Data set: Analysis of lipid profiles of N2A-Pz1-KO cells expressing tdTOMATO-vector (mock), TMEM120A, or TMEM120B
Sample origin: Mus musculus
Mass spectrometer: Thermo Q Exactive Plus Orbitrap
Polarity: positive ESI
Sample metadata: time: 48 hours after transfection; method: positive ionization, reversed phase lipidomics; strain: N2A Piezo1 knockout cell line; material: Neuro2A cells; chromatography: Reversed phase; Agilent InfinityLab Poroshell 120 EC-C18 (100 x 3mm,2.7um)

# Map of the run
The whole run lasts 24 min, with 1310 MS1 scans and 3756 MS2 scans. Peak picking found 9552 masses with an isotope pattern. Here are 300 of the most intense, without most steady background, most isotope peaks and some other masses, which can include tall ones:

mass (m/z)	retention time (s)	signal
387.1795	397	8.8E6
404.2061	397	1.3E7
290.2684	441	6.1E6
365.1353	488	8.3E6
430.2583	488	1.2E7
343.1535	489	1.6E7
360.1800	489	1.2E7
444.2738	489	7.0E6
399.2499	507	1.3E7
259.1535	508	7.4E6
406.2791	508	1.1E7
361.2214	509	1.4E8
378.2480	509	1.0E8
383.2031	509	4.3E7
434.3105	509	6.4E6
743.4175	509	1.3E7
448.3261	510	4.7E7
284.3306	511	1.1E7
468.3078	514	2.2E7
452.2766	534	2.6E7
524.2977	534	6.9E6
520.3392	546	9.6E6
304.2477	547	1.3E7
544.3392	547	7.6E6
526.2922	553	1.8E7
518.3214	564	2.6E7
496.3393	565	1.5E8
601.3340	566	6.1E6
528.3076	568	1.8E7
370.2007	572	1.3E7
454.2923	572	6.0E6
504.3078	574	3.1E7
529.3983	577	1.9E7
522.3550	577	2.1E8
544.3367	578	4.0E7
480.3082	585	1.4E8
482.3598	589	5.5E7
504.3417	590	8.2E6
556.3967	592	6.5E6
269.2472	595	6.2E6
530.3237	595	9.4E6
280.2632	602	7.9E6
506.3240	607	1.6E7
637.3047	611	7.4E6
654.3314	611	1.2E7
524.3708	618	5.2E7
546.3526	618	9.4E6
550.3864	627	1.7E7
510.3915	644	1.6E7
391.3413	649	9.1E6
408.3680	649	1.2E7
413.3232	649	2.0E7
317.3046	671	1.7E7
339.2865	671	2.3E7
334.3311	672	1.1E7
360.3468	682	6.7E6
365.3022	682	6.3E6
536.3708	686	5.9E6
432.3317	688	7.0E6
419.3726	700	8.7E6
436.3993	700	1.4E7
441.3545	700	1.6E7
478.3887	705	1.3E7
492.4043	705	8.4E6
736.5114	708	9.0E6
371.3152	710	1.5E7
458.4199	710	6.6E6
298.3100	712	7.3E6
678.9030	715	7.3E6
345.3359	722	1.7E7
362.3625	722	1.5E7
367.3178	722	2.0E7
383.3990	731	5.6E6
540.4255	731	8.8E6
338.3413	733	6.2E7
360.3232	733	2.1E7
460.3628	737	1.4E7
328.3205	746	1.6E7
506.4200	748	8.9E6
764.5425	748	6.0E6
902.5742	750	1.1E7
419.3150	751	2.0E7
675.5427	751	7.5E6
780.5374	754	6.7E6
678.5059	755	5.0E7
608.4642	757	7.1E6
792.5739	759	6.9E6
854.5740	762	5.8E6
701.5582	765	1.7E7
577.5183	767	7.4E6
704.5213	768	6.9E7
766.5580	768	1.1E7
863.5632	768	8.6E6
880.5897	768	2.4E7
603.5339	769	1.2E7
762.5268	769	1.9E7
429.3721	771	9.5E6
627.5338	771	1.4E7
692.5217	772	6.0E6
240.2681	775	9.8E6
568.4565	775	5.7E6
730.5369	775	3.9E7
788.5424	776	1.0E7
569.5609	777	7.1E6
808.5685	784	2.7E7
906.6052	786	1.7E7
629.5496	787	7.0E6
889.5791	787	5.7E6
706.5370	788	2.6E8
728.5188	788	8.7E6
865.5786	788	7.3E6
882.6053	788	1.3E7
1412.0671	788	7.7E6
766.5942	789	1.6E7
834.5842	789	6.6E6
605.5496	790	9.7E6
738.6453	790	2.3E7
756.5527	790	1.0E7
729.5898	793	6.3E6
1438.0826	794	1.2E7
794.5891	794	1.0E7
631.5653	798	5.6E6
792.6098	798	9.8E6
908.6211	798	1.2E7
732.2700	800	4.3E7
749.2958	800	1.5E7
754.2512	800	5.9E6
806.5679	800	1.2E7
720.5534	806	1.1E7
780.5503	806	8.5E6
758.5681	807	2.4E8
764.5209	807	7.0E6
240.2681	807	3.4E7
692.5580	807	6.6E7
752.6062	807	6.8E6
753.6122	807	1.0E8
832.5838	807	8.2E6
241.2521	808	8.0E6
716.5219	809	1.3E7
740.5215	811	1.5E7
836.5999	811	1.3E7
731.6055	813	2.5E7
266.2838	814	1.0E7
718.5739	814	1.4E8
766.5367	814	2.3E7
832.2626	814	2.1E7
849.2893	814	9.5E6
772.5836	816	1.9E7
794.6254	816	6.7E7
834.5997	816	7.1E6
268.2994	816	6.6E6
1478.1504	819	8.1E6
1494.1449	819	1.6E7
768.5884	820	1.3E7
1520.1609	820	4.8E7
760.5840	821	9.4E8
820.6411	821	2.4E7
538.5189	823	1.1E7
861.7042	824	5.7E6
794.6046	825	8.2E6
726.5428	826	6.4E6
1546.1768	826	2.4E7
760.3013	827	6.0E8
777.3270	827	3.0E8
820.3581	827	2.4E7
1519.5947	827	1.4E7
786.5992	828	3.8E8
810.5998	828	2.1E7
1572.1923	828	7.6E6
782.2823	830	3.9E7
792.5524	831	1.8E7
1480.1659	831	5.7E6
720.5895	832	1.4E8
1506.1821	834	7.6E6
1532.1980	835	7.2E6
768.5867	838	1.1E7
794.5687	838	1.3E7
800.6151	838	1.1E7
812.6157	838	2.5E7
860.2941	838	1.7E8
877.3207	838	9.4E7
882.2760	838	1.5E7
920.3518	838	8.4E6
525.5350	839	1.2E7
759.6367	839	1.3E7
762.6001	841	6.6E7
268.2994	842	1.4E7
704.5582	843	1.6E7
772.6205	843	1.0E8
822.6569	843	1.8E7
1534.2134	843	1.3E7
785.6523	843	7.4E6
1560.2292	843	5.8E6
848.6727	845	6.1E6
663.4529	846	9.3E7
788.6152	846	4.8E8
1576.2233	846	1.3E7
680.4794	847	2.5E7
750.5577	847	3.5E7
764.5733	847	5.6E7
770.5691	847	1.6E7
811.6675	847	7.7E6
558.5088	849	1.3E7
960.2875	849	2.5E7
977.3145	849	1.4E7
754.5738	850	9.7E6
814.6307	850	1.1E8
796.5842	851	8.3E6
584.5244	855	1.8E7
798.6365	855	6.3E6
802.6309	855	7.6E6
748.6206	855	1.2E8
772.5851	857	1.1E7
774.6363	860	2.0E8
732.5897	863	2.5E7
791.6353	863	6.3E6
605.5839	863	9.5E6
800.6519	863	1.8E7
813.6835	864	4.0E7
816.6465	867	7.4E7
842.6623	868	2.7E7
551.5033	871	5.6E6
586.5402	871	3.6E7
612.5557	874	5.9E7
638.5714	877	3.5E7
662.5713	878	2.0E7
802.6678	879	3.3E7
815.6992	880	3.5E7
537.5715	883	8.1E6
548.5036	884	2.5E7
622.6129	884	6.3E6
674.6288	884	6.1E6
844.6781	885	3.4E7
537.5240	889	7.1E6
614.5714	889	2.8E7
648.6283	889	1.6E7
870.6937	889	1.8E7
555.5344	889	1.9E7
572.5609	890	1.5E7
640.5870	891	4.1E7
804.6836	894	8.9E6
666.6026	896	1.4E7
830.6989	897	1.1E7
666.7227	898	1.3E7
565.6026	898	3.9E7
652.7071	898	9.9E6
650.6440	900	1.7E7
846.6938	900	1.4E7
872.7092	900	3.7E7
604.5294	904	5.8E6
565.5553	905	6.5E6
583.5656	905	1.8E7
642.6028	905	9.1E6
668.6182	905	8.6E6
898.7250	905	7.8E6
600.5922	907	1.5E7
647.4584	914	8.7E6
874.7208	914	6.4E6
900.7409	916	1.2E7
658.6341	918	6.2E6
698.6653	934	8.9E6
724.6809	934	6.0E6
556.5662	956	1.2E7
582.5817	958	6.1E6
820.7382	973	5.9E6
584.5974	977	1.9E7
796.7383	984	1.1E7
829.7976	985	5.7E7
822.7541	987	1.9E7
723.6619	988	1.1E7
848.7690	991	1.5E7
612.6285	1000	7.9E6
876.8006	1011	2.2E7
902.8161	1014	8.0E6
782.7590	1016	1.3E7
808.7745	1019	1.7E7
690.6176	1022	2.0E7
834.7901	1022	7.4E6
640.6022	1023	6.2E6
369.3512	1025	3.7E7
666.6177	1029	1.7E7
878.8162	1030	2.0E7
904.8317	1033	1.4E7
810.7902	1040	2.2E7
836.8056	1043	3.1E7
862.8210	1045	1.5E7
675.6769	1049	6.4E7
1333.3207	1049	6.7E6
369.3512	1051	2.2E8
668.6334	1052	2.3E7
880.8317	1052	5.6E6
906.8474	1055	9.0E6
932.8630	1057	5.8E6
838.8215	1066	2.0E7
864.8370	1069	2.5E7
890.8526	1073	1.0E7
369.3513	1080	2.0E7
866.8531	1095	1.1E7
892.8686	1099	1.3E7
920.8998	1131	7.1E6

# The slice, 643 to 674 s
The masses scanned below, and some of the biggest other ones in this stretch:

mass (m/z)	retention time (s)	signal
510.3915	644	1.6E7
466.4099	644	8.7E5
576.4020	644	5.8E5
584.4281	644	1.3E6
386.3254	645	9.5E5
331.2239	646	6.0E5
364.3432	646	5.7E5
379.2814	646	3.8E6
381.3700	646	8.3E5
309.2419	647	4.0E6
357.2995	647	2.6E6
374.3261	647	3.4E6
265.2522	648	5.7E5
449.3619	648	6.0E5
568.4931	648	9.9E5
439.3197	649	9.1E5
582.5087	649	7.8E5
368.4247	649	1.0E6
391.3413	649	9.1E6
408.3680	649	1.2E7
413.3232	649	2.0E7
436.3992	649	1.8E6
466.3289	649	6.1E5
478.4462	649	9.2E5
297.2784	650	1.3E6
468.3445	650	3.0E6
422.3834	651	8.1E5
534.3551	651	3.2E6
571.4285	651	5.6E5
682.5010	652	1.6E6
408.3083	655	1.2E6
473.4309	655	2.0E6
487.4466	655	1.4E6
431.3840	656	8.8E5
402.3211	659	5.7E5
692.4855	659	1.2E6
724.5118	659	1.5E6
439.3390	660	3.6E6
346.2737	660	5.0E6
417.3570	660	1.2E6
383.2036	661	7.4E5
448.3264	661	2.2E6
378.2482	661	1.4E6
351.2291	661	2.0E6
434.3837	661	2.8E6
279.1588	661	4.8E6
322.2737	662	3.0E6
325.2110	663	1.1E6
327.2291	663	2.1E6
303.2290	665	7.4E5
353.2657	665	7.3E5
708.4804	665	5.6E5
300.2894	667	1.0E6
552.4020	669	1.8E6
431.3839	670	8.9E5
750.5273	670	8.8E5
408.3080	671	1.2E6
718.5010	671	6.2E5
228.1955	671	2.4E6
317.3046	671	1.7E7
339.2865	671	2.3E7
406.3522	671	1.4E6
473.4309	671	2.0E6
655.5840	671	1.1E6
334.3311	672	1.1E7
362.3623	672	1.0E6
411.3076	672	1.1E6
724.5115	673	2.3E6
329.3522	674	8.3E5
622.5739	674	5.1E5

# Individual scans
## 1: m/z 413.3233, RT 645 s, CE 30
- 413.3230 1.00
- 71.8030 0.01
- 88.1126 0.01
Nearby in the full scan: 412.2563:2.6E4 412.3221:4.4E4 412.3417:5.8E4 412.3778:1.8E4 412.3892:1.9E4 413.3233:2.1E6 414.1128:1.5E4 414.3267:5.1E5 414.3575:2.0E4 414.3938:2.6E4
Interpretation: Composition C22H46NaO5+; not identified further. This ion alone may not settle the call.

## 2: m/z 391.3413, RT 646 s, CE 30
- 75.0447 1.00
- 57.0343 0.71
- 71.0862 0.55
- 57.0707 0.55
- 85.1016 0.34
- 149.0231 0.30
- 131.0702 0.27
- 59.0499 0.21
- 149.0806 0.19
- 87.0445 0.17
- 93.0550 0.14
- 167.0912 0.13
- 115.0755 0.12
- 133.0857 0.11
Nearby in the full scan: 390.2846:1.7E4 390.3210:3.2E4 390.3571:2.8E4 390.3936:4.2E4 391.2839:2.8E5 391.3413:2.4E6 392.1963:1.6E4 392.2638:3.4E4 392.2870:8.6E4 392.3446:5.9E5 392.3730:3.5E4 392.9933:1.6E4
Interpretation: Elutes with scan 1, and together they fit one molecule, C22H46O5, as [M+Na]+ there and [M+H]+ here. Tentatively 3-(3-hexadecoxy-2-hydroxypropoxy)propane-1,2-diol, CCCCCCCCCCCCCCCCOCC(O)COCC(O)CO or a related isomer (C22H46O5, [M+H]+). Likely class: Glycerolipids.
Structure candidates for C22H46O5 [M+H]+, most likely first: 3-(3-hexadecoxy-2-hydroxypropoxy)propane-1,2-diol, CCCCCCCCCCCCCCCCOCC(O)COCC(O)CO 22% | CC(C)CCCC(C)CCCC(C)CCCOCC(O)COCC(O)CO 14% | other 64%
Assigned peaks: m/z 167.0912 C6H15O5+ | m/z 149.0806 C6H13O4+ | m/z 131.0702 C6H11O3+ | m/z 115.0755 C6H11O2+ | m/z 93.0550 C3H9O3+ | m/z 87.0445 C4H7O2+ | m/z 85.1016 C6H13+ | m/z 75.0447 C3H7O2+ | m/z 71.0862 C5H11+ | m/z 59.0499 C3H7O+ | m/z 57.0707 C4H9+ | m/z 57.0343 C3H5O+

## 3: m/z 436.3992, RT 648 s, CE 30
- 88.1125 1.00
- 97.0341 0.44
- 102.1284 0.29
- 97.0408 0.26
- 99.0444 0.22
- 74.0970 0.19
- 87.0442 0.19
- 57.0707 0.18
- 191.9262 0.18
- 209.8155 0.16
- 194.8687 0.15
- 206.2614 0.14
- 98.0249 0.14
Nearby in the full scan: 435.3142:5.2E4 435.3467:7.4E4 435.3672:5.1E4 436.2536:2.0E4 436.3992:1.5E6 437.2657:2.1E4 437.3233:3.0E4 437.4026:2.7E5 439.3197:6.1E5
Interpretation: Small ions: 102.1284 C6H16N+, 99.0444 C5H7O2+, 88.1125 C5H14N+, 87.0442 C4H7O2+, 74.0970 C4H12N+.

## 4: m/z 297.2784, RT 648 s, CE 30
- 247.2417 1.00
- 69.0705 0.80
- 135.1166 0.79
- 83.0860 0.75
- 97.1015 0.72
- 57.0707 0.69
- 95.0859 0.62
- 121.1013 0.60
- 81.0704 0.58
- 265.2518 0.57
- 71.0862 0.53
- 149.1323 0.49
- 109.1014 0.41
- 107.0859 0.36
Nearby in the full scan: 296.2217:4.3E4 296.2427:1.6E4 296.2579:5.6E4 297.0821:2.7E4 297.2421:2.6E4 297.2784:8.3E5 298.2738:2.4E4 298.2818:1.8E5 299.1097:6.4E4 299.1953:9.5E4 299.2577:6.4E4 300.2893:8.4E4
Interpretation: Composition C19H37O2+; not identified further. Likely class: Fatty Acyls.
Assigned peaks: m/z 149.1323 C11H17+ | m/z 135.1166 C10H15+ | m/z 121.1013 C9H13+ | m/z 109.1014 C8H13+ loss of C11H24O2 | m/z 107.0859 C8H11+ | m/z 97.1015 C7H13+ | m/z 95.0859 C7H11+ | m/z 83.0860 C6H11+ | m/z 81.0704 C6H9+ | m/z 71.0862 C5H11+ | m/z 69.0705 C5H9+ | m/z 57.0707 C4H9+

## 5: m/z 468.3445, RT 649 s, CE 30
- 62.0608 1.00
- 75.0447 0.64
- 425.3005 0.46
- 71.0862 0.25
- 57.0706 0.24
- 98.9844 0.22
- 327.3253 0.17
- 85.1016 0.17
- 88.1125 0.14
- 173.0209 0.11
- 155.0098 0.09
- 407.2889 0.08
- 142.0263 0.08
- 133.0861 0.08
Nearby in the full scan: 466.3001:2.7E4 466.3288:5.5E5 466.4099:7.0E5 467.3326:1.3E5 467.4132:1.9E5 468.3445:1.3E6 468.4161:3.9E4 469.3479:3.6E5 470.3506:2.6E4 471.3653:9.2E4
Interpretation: Composition C23H51NO6P+; not identified further. Likely class: Glycerophospholipids.
Assigned peaks: m/z 173.0209 C3H10O6P+ | m/z 142.0263 C2H9NO4P+ | m/z 98.9844 H4O4P+ | m/z 88.1125 C5H14N+ | m/z 85.1016 C6H13+ | m/z 75.0447 C3H7O2+ | m/z 71.0862 C5H11+ | m/z 62.0608 C2H8NO+ | m/z 57.0706 C4H9+

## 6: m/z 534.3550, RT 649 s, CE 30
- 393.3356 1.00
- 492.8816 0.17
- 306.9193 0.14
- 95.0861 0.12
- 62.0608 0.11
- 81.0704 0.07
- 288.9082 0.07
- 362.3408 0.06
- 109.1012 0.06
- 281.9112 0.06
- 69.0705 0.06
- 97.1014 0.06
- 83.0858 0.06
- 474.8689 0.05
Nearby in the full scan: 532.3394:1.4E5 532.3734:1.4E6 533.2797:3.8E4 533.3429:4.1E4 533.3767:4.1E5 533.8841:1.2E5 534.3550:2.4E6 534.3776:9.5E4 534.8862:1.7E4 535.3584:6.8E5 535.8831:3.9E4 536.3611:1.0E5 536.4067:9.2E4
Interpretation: lysophosphatidylethanolamine; LPE 22:2; C27H52NO7P; [M+H]+. Double-bond position and branching are not determined.
Assigned peaks: m/z 109.1012 C8H13+ | m/z 97.1014 C7H13+ | m/z 95.0861 C7H11+ | m/z 83.0858 C6H11+ | m/z 81.0704 C6H9+ | m/z 69.0705 C5H9+ | m/z 62.0608 C2H8NO+

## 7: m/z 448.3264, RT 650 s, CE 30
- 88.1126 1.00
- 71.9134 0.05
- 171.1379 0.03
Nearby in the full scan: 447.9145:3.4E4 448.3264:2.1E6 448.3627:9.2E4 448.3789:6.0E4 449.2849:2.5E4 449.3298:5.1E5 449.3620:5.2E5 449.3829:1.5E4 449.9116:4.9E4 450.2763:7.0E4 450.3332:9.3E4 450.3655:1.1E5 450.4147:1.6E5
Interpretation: Small ions: 88.1126 C5H14N+. Formula candidates: C23H46NO7+, score 0.75.

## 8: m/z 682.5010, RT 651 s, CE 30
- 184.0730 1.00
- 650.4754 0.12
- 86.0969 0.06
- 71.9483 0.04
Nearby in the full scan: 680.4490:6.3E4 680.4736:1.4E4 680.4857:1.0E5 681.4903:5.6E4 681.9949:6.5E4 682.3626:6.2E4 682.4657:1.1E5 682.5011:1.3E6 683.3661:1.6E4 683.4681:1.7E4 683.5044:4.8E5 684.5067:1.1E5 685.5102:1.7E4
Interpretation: Formula candidates: C35H73NO9P+, score 0.77. If right, neutral C35H72NO9P, [M+H]+. Under C35H73NO9P+: fragment formulas: 650.4754 C34H69NO8P+, 184.0730 C5H15NO4P+, 86.0969 C5H12N+.

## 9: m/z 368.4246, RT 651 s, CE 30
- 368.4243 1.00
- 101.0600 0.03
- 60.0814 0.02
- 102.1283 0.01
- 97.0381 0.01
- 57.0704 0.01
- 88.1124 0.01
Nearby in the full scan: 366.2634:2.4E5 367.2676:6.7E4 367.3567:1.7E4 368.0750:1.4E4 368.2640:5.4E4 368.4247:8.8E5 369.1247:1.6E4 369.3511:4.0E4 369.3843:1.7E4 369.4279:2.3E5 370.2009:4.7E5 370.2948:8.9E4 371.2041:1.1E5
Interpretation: Tentative composition C25H54N+. This spectrum alone may not be enough to confirm it.
Structure candidates for C25H54N [M]+, most likely first: docosyl(trimethyl)azanium, CCCCCCCCCCCCCCCCCCCCCC[N+](C)(C)C 7% | dodecyl-dimethyl-undecylazanium, CCCCCCCCCCCC[N+](C)(C)CCCCCCCCCCC 3% | other 90%
Assigned peaks: m/z 368.4243 precursor | m/z 102.1283 C6H16N+ | m/z 88.1124 C5H14N+ | m/z 60.0814 C3H10N+ | m/z 57.0704 C4H9+

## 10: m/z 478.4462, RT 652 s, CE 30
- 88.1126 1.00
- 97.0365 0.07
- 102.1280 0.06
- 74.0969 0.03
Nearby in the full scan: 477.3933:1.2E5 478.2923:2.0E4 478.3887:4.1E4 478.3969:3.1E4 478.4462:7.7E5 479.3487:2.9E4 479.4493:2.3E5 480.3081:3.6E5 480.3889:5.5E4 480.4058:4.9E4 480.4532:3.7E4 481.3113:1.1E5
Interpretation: Small ions: 102.1280 C6H16N+, 88.1126 C5H14N+.

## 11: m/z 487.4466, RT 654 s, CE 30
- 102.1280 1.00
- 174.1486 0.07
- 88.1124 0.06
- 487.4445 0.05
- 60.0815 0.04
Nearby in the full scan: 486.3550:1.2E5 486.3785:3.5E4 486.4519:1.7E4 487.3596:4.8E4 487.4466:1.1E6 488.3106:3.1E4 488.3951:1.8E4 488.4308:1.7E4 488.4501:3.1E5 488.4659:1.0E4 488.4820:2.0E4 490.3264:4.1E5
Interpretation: Formula candidates: C28H59N2O4+, score 0.87. Under C28H59N2O4+: assigned ions: 174.1486 C9H20NO2+, 102.1280 C6H16N+, 88.1124 C5H14N+.

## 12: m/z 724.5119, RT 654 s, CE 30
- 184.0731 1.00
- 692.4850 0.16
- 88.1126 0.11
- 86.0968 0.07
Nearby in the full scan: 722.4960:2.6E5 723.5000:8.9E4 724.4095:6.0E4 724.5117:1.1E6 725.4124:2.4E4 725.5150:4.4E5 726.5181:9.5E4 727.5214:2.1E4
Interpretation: Tentative composition C37H75NO10P+. This spectrum alone may not be enough to confirm it.
Assigned peaks: m/z 184.0731 C5H15NO4P+

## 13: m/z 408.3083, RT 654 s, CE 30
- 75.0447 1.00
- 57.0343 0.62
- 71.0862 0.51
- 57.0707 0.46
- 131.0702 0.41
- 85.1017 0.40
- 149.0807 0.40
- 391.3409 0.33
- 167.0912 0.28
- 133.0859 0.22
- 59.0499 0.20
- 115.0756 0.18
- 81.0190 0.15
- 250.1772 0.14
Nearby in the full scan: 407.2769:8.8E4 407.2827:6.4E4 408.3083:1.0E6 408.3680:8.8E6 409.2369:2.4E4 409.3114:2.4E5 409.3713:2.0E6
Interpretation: Small ions: 133.0859 C6H13O3+, 131.0702 C6H11O3+, 115.0756 C6H11O2+, 85.1017 C6H13+, 75.0447 C3H7O2+, 71.0862 C5H11+. Possible markers: 133.0859 (polyethylene glycol unit). The spectrum may be mixed.

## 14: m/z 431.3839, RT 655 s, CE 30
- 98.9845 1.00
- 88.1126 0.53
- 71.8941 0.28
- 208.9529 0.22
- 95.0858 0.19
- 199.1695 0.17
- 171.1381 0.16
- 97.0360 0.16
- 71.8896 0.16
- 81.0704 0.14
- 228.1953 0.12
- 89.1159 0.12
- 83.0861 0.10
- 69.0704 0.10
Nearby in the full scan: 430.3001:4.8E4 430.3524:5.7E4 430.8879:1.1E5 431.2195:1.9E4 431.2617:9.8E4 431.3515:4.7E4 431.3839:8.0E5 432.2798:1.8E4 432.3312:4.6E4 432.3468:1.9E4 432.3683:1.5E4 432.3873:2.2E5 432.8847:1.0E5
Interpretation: Small ions: 171.1381 C10H19O2+, 95.0858 C7H11+, 88.1126 C5H14N+, 83.0861 C6H11+, 81.0704 C6H9+, 69.0704 C5H9+.

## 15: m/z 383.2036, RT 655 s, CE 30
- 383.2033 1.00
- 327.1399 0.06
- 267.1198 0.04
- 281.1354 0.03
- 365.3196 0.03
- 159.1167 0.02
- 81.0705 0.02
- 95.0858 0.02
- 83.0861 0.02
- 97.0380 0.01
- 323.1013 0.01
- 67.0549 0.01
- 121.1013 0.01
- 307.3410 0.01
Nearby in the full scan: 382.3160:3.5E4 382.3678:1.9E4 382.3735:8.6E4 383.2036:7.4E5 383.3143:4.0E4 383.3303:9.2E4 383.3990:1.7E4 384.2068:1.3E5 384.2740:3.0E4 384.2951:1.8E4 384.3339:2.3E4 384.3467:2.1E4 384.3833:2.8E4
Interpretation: Tentative composition C18H32NaO7+.

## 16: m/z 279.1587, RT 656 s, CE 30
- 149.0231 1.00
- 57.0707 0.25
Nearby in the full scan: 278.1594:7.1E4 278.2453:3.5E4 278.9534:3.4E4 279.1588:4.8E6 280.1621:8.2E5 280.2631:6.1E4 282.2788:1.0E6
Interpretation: Ion C16H23O4+, likely [M+H]+ of C16H22O4; structure open. Likely class: Benzene and substituted derivatives.
Assigned peaks: m/z 149.0231 C8H5O3+ loss of C8H18O | m/z 57.0707 C4H9+

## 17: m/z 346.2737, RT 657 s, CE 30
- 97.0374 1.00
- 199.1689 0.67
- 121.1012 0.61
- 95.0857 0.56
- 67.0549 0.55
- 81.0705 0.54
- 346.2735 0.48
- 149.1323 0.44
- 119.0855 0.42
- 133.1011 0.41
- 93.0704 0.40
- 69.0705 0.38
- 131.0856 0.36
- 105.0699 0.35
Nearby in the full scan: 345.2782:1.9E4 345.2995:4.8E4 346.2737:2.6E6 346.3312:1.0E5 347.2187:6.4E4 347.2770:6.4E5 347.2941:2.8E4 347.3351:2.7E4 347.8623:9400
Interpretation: Tentative composition C22H36NO2+.
Assigned peaks: m/z 346.2735 precursor | m/z 199.1689 C12H23O2+ loss of C10H13N | m/z 149.1323 C11H17+ loss of C11H19NO2 | m/z 133.1011 C10H13+ | m/z 131.0856 C10H11+ | m/z 121.1012 C9H13+ | m/z 119.0855 C9H11+ | m/z 105.0699 C8H9+ | m/z 95.0857 C7H11+ | m/z 93.0704 C7H9+ | m/z 81.0705 C6H9+ | m/z 69.0705 C5H9+ | m/z 67.0549 C5H7+

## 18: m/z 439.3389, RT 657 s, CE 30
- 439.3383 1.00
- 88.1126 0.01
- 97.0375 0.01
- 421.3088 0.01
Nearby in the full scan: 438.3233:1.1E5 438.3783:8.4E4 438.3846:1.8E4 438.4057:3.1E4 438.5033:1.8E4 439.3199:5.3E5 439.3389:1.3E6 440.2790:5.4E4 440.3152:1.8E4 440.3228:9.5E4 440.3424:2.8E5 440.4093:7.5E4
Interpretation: Composition C24H48NaO5+; not identified further. This ion alone may not settle the call.

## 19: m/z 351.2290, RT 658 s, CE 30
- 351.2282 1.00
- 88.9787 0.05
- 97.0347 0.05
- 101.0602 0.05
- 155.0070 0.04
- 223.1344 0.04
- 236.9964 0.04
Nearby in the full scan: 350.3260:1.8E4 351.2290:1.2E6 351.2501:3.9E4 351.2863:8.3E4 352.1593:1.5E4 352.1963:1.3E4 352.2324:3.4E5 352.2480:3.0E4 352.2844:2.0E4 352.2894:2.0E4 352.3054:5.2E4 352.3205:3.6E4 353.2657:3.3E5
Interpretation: Tentative composition C22H32NaO2+. This ion alone may not settle the call.

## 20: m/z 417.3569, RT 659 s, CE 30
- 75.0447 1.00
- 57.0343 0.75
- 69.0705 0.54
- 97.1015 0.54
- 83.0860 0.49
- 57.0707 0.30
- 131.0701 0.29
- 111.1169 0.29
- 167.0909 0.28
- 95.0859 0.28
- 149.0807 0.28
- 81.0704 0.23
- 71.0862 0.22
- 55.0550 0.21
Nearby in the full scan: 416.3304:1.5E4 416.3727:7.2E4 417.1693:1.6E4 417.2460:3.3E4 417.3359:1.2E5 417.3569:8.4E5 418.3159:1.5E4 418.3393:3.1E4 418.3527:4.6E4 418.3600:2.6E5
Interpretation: Comes out with scan 18, and together they fit one molecule, C24H48O5, as [M+Na]+ there and [M+H]+ here. That would make the ion C24H49O5+.
Structure candidates for C24H48O5 [M+H]+, most likely first: CCCCCCCCC=CCCCCCCCCOCC(O)COCC(O)CO 44% | CCCCCCCCC=CCCCCCCCCOC(CO)COCC(O)CO 12% | other 44%
Assigned peaks: m/z 167.0909 C6H15O5+ | m/z 149.0807 C6H13O4+ | m/z 131.0701 C6H11O3+ | m/z 111.1169 C8H15+ | m/z 97.1015 C7H13+ | m/z 95.0859 C7H11+ | m/z 83.0860 C6H11+ | m/z 81.0704 C6H9+ | m/z 75.0447 C3H7O2+ | m/z 71.0862 C5H11+ | m/z 69.0705 C5H9+ | m/z 57.0707 C4H9+ | m/z 57.0343 C3H5O+ | m/z 55.0550 C4H7+

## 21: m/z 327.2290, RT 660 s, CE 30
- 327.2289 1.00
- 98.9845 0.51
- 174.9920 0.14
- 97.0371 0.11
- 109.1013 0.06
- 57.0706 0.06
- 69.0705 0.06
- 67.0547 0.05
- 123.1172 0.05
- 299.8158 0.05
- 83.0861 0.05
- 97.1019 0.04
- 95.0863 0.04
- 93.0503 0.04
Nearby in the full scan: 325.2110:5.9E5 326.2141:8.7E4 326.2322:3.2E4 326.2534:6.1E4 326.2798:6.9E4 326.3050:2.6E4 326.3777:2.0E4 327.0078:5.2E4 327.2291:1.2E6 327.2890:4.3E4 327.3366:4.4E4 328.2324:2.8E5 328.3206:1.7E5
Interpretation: Tentative composition C20H32NaO2+. This ion alone may not settle the call.
Assigned peaks: m/z 327.2289 precursor | m/z 123.1172 C9H15+ | m/z 109.1013 C8H13+ | m/z 97.1019 C7H13+ | m/z 95.0863 C7H11+ | m/z 83.0861 C6H11+ | m/z 69.0705 C5H9+ | m/z 67.0547 C5H7+ | m/z 57.0706 C4H9+

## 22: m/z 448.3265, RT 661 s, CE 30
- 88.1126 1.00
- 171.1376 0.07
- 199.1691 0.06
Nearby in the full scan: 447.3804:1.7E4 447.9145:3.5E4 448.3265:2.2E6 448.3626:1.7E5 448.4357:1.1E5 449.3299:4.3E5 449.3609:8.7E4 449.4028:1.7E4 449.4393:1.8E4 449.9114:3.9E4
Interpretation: Formula candidates: C23H46NO7+, score 0.69. Under C23H46NO7+: assigned ions: 199.1691 C12H23O2+, 171.1376 C10H19O2+.

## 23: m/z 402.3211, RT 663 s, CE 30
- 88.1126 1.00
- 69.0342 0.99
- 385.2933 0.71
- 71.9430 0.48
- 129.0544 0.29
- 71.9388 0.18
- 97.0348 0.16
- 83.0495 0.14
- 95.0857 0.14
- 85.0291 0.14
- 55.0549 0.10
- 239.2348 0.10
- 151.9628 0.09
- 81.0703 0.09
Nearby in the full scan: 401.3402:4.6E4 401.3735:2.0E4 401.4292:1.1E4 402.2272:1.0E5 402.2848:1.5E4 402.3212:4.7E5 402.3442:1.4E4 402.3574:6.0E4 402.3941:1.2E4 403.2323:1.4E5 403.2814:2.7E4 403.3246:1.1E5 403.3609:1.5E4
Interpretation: Tentative composition C22H44NO5+.
Assigned peaks: m/z 129.0544 C6H9O3+ | m/z 95.0857 C7H11+ | m/z 88.1126 C5H14N+ | m/z 85.0291 C4H5O2+ | m/z 83.0495 C5H7O+ | m/z 81.0703 C6H9+ | m/z 69.0342 C4H5O+ | m/z 55.0549 C4H7+

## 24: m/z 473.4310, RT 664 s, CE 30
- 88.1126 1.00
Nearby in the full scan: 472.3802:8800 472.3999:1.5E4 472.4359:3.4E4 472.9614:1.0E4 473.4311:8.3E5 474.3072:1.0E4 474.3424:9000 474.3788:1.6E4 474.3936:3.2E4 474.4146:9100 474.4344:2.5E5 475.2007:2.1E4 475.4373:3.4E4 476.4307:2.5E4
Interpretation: Small ions: 88.1126 C5H14N+. Formula candidates: C27H57N2O4+, score 0.74.

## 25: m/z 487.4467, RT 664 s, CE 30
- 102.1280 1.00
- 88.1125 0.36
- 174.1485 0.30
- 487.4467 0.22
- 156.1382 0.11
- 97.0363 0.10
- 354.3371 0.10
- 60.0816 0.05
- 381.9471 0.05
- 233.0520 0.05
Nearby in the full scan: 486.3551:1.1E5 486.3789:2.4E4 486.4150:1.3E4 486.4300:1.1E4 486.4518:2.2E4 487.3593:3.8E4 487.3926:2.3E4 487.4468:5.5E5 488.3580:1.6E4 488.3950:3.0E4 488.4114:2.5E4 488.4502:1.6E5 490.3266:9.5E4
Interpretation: Formula candidates: C28H59N2O4+, score 0.64. Under C28H59N2O4+: fragments: 354.3371 C22H44NO2+, 174.1485 C9H20NO2+, 156.1382 C9H18NO+, 102.1280 C6H16N+, 88.1125 C5H14N+, 60.0816 C3H10N+.

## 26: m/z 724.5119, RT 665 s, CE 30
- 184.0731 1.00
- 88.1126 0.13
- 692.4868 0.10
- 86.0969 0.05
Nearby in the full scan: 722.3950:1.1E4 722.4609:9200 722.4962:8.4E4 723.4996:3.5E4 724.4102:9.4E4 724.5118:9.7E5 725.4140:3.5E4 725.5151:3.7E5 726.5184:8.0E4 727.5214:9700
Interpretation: Tentative composition C37H75NO10P+. This spectrum alone may not be enough to confirm it.
Assigned peaks: m/z 692.4868 C36H71NO9P+ loss of CH4O | m/z 184.0731 C5H15NO4P+

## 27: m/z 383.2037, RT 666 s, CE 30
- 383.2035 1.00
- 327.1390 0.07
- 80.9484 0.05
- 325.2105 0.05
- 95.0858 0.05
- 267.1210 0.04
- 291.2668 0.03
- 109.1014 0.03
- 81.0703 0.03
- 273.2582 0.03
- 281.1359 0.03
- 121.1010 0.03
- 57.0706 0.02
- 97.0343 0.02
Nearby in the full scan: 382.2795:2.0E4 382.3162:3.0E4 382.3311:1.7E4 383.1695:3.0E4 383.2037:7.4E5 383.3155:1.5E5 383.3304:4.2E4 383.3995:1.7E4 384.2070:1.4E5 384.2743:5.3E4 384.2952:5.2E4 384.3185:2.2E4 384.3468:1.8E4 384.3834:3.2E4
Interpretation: Composition C18H32NaO7+; not identified further. Likely class: Carboxylic acids and derivatives. This ion alone may not settle the call.
Assigned peaks: m/z 383.2035 precursor | m/z 281.1359 C13H22NaO5+ loss of C5H10O2 | m/z 267.1210 C12H20NaO5+ loss of C6H12O2 | m/z 121.1010 C9H13+ | m/z 109.1014 C8H13+ | m/z 95.0858 C7H11+ | m/z 81.0703 C6H9+ | m/z 57.0706 C4H9+

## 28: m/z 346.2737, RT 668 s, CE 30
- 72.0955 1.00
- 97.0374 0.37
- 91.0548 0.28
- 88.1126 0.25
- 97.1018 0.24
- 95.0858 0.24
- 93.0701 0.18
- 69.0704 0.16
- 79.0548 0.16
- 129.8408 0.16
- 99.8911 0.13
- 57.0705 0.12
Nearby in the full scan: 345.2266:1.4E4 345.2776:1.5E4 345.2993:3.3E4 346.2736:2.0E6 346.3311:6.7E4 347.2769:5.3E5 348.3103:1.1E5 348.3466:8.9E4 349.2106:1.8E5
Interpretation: Composition C22H36NO2+; not identified further. A better scan would help confirm this.

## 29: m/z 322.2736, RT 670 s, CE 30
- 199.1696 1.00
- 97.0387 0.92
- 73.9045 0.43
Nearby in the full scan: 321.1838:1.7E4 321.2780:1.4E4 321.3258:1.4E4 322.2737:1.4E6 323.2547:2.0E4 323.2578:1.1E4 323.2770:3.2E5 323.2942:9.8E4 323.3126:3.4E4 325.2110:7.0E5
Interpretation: Composition C20H36NO2+; not identified further.

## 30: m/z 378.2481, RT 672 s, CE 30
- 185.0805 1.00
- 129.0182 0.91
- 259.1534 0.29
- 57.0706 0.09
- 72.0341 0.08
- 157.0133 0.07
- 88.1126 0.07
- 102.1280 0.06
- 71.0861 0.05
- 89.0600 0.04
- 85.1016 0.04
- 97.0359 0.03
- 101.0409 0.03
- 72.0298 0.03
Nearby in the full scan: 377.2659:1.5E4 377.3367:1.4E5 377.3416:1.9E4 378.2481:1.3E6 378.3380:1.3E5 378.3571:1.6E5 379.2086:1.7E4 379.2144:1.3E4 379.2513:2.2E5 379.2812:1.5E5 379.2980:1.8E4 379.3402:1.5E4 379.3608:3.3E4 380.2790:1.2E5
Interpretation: Likely Tributyl citrate, CCCCOC(=O)CC(O)(CC(=O)OCCCC)C(=O)OCCCC or a close isomer (C18H32O7, [M+NH4]+). Likely class: Carboxylic acids and derivatives.
Structure candidates for C18H32O7 [M+NH4]+, most likely first: Tributyl citrate, CCCCOC(=O)CC(O)(CC(=O)OCCCC)C(=O)OCCCC 35% | tris(2-methylpropyl) 2-hydroxypropane-1,2,3-tricarboxylate, CC(C)COC(=O)CC(O)(CC(=O)OCC(C)C)C(=O)OCC(C)C 5% | dibutyl 2-(1-butylperoxyethenyl)-2-hydroxybutanedioate, C=C(OOCCCC)C(O)(CC(=O)OCCCC)C(=O)OCCCC 3% | other 57%
Assigned peaks: m/z 185.0805 C9H13O4+ | m/z 157.0133 C6H5O5+ | m/z 129.0182 C5H5O4+ | m/z 89.0600 C4H9O2+ | m/z 85.1016 C6H13+ | m/z 71.0861 C5H11+ | m/z 57.0706 C4H9+

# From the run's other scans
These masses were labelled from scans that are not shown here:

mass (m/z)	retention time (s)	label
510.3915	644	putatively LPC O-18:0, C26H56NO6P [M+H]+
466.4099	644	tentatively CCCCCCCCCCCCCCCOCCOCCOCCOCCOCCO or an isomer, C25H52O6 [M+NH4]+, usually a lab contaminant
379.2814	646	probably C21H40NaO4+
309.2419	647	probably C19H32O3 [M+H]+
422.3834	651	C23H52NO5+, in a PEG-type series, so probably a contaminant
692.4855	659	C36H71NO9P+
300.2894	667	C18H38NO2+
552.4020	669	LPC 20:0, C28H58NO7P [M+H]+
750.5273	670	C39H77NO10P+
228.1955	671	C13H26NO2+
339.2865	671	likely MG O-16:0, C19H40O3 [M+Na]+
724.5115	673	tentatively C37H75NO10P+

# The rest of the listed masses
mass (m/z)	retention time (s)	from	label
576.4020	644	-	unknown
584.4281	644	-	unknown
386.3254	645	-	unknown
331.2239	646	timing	probably [M+Na]+ of the molecule that gives 309.2419 (C19H32O3)
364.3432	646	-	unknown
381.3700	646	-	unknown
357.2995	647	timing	probably [M+H]+ of the molecule that gives 379.2814 (C21H40O4)
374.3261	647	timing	probably [M+NH4]+ of the molecule that gives 379.2814 (C21H40O4)
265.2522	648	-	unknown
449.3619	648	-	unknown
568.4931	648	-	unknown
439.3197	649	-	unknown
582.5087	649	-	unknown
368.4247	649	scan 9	tentatively C25H54N+
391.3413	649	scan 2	tentatively 3-(3-hexadecoxy-2-hydroxypropoxy)propane-1,2-diol or an isomer, C22H46O5 [M+H]+, usually a lab contaminant
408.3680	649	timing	probably [M+NH4]+ of the molecule that gives 391.3413 (C22H46O5), usually a lab contaminant
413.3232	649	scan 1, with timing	probably [M+Na]+ of the molecule that gives 391.3413 (C22H46O5), usually a lab contaminant
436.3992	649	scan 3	unknown
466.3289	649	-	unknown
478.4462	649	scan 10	unknown
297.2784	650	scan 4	C19H37O2+
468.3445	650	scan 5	C23H51NO6P+
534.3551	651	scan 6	LPE 22:2, C27H52NO7P [M+H]+
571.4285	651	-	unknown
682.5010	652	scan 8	unknown
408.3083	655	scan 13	unknown
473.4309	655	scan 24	unknown
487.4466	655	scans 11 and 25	unknown
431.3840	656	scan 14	unknown
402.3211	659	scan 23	tentatively C22H44NO5+
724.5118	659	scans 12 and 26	tentatively C37H75NO10P+
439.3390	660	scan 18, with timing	probably [M+Na]+ of the molecule that gives 417.3570 (C24H48O5)
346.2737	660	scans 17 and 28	tentatively C22H36NO2+
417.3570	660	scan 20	probably C24H48O5 [M+H]+
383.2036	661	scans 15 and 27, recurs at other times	tentatively C18H32NaO7+ (perhaps background, or a peak's tail)
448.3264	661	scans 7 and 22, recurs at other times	unknown (perhaps background, or a peak's tail)
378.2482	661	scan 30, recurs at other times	likely Tributyl citrate or an isomer, C18H32O7 [M+NH4]+, usually a lab contaminant (perhaps background, or a peak's tail)
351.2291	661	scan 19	tentatively C22H32NaO2+
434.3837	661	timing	probably [M+NH4]+ of the molecule that gives 417.3570 (C24H48O5)
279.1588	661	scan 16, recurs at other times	probably C16H22O4 [M+H]+ (perhaps background, or a peak's tail)
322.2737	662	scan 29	probably C20H36NO2+
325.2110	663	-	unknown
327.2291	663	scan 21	tentatively C20H32NaO2+
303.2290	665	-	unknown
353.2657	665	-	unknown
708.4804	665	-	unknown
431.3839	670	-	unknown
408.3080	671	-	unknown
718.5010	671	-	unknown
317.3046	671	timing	probably [M+H]+ of the molecule that gives 339.2865 (likely MG O-16:0)
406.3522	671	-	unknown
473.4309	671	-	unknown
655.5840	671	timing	probably [2M+Na]+ of the molecule that gives 339.2865 (likely MG O-16:0)
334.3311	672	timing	probably [M+NH4]+ of the molecule that gives 339.2865 (likely MG O-16:0)
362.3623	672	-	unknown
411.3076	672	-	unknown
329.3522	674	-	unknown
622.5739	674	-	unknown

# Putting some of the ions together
- At 646 s, 3 masses probably come from one molecule, C21H40O4: 379.2814 [M+Na]+, 357.2995 [M+H]+ and 374.3261 [M+NH4]+.
- At 647 s, 2 masses probably come from one molecule, C19H32O3: 309.2419 [M+H]+ and 331.2239 [M+Na]+.
- At 649 s, 3 masses probably come from one molecule, tentatively 3-(3-hexadecoxy-2-hydroxypropoxy)propane-1,2-diol or an isomer (C22H46O5), usually a lab contaminant: 391.3413 [M+H]+, 413.3232 [M+Na]+ and 408.3680 [M+NH4]+.
- At 660 s, 3 masses probably come from one molecule, C24H48O5: 417.3570 [M+H]+, 439.3390 [M+Na]+ and 434.3837 [M+NH4]+.
- At 671 s, 4 masses probably come from one molecule, likely MG O-16:0 (C19H40O3): 339.2865 [M+Na]+, 317.3046 [M+H]+, 334.3311 [M+NH4]+ and 655.5840 [2M+Na]+.